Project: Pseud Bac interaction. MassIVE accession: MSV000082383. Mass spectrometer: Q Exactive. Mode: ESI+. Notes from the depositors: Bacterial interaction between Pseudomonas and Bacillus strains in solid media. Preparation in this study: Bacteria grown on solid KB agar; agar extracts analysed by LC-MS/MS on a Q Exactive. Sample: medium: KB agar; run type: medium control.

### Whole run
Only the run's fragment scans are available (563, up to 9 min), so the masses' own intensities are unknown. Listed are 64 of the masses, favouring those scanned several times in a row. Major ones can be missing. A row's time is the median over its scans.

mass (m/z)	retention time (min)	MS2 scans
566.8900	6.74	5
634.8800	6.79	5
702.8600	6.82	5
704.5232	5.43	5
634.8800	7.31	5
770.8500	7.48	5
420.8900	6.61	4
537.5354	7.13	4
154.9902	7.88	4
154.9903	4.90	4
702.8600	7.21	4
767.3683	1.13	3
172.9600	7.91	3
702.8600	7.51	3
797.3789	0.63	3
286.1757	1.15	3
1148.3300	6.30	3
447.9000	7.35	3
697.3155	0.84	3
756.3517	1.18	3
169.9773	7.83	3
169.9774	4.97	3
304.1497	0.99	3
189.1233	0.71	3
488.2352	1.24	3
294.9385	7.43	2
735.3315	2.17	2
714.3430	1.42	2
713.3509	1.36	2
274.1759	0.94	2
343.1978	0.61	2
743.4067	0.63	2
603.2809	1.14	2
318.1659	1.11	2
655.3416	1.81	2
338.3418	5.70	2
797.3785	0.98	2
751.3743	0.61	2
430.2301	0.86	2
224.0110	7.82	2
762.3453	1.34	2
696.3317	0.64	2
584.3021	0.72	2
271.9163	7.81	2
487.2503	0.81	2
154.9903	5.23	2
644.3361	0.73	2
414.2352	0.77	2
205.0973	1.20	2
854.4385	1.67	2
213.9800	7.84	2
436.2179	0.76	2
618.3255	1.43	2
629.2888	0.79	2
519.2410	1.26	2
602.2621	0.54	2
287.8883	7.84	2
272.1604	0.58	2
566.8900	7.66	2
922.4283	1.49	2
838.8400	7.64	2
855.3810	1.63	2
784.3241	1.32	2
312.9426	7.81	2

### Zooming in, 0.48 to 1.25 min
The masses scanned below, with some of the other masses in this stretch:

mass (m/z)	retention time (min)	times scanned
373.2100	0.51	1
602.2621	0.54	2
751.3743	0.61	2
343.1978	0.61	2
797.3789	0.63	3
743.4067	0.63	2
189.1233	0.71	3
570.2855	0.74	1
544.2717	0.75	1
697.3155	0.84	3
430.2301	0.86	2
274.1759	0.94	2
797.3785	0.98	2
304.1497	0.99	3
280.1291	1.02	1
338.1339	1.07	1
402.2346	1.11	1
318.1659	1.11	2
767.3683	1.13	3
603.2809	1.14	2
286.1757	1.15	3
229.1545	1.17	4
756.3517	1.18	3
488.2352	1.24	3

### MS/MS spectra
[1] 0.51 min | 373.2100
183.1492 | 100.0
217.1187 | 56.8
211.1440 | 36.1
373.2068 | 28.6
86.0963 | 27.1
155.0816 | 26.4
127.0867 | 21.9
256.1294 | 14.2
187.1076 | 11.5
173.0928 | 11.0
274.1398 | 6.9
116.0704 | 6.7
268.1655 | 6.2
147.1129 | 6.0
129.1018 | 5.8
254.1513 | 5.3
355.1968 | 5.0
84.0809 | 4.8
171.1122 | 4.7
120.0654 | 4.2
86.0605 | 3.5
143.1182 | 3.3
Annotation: Ion formula probably C16H29N4O6+. Confidence 0.79.
Assigned peaks:
m/z 84.0809 C5H10N+
m/z 86.0963 C5H12N+
m/z 116.0704 C5H10NO2+
m/z 120.0654 C4H10NO3+
m/z 127.0867 C6H11N2O+
m/z 129.1018 C6H13N2O+
m/z 147.1129 C6H15N2O2+
m/z 155.0816 C7H11N2O2+
m/z 171.1122 C8H15N2O2+
m/z 173.0928 C7H13N2O3+
m/z 183.1492 C10H19N2O+
m/z 187.1076 C8H15N2O3+
m/z 211.1440 C11H19N2O2+
m/z 217.1187 C9H17N2O4+
m/z 256.1294 C11H18N3O4+
m/z 268.1655 C13H22N3O3+
m/z 274.1398 C11H20N3O5+ (C5H9NO lost)
m/z 355.1968 C16H27N4O5+ (H2O lost)
m/z 373.2068 C16H29N4O6+ precursor

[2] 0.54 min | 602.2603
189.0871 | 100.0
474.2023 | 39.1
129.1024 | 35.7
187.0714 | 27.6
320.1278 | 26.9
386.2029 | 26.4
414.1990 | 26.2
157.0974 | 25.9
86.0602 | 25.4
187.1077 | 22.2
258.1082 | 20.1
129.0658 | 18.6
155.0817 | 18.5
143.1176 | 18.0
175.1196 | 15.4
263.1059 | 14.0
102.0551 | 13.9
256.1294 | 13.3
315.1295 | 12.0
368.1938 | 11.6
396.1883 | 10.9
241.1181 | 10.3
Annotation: Small ions: 157.0974 C7H13N2O2+, 155.0817 C7H11N2O2+, 129.1024 C6H13N2O+, 129.0658 C5H9N2O2+, 102.0551 C4H8NO2+, 86.0602 C4H8NO+. Formula: undetermined. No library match.

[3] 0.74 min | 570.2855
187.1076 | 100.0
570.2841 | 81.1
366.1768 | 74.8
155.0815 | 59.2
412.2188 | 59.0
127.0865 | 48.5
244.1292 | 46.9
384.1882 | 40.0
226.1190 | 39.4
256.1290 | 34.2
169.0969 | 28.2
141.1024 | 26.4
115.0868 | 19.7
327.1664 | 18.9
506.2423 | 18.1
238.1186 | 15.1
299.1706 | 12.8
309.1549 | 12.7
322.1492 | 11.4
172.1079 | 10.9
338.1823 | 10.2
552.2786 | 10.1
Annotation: Small ions: 172.1079 C7H14N3O2+, 155.0815 C7H11N2O2+, 141.1024 C7H13N2O+, 127.0865 C6H11N2O+, 115.0868 C5H11N2O+. Formula: undetermined. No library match.

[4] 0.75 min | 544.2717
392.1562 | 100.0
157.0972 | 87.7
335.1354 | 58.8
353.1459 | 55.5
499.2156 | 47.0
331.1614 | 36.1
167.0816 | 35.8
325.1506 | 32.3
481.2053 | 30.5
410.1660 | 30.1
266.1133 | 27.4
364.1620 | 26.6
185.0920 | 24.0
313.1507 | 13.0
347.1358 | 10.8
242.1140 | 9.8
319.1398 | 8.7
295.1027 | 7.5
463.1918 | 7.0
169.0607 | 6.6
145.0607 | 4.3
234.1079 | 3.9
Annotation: Small ions: 169.0607 C7H9N2O3+, 167.0816 C8H11N2O2+, 157.0972 C7H13N2O2+. Formula: undetermined. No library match.

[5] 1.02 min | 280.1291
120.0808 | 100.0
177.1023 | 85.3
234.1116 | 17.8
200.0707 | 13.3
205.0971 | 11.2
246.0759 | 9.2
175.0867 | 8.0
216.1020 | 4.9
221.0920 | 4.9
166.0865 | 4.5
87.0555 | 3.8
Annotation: Tentatively asparaginyl-phenylalanine, NC(=O)CC(N)C(=O)NC(Cc1ccccc1)C(=O)O or a related isomer (C13H17N3O4, [M+H]+). Confidence 0.54. Likely class: Carboxylic acids and derivatives.
Assigned peaks:
m/z 120.0808 C8H10N+
m/z 166.0865 C9H12NO2+
m/z 175.0867 C10H11N2O+
m/z 177.1023 C10H13N2O+
m/z 200.0707 C12H10NO2+
m/z 205.0971 C11H13N2O2+ (C2H5NO2 lost)
m/z 221.0920 C11H13N2O3+ (C2H5NO lost)

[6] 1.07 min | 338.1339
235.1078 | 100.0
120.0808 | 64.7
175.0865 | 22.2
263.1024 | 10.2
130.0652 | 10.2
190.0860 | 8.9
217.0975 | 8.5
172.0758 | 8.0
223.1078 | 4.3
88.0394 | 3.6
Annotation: [M+H]+ of C15H19N3O6; probably Asp-Phe-Gly, NC(CC(=O)O)C(=O)NC(Cc1ccccc1)C(=O)NCC(=O)O or a near isomer. Confidence 0.75. Likely class: Polypeptides.
Assigned peaks:
m/z 120.0808 C8H10N+
m/z 130.0652 C9H8N+
m/z 172.0758 C11H10NO+
m/z 175.0865 C10H11N2O+
m/z 190.0860 C11H12NO2+
m/z 217.0975 C12H13N2O2+
m/z 223.1078 C11H15N2O3+
m/z 235.1078 C12H15N2O3+
m/z 263.1024 C13H15N2O4+ (C2H5NO2 lost)

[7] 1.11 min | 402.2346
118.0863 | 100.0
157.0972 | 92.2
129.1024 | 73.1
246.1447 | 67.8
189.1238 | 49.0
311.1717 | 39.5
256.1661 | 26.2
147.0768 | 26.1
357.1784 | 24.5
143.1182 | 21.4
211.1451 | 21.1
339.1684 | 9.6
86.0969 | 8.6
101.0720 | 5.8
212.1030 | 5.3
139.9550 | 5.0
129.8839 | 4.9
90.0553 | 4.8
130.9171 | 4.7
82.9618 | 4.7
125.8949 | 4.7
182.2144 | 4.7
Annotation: Ion formula probably C17H32N5O6+. Confidence 0.63.
Assigned peaks:
m/z 86.0969 C5H12N+
m/z 90.0553 C3H8NO2+
m/z 118.0863 C5H12NO2+
m/z 129.1024 C6H13N2O+
m/z 143.1182 C7H15N2O+
m/z 147.0768 C5H11N2O3+
m/z 157.0972 C7H13N2O2+
m/z 189.1238 C8H17N2O3+
m/z 211.1451 C11H19N2O2+
m/z 212.1030 C9H14N3O3+
m/z 246.1447 C10H20N3O4+
m/z 256.1661 C12H22N3O3+
m/z 311.1717 C14H23N4O4+ (C3H9NO2 lost)
m/z 357.1784 C15H25N4O6+ (C2H7N lost)

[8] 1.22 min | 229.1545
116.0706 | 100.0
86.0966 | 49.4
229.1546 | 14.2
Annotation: Ion C11H21N2O3+, likely [M+H]+ of C11H20N2O3; structure open. Confidence 0.99. Likely class: Carboxylic acids and derivatives.
Ranked candidates for C11H20N2O3 [M+H]+:
H-Ile-Pro-OH, CCC(C)C(N)C(=O)N1CCCC1C(=O)O: 0.29
Leucylproline, CC(C)CC(N)C(=O)N1CCCC1C(=O)O: 0.17
not listed: 0.54
Assigned peaks:
m/z 86.0966 C5H12N+
m/z 116.0706 C5H10NO2+
m/z 229.1546 C11H21N2O3+ precursor

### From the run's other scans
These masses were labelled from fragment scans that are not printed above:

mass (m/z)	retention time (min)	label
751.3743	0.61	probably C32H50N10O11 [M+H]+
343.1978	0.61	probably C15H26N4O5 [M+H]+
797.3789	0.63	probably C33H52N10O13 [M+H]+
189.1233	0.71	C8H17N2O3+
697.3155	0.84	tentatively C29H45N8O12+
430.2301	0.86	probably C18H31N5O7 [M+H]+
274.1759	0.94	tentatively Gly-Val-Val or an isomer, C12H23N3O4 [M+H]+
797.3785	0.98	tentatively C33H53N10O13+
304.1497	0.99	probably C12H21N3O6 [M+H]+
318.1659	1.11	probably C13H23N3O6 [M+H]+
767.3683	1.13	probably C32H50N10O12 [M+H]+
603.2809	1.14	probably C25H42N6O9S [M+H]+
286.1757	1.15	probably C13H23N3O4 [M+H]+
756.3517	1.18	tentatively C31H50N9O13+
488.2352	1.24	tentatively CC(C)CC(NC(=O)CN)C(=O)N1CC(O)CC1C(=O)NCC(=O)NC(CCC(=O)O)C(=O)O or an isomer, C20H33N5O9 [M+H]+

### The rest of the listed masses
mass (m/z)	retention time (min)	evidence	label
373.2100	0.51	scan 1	tentatively C16H29N4O6+
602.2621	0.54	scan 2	not assigned
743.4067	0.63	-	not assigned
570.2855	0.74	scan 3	not assigned
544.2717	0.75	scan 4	not assigned
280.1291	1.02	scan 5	tentatively asparaginyl-phenylalanine or an isomer, C13H17N3O4 [M+H]+
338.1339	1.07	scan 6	likely Asp-Phe-Gly or an isomer, C15H19N3O6 [M+H]+
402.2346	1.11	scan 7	tentatively C17H32N5O6+
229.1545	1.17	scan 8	probably C11H20N2O3 [M+H]+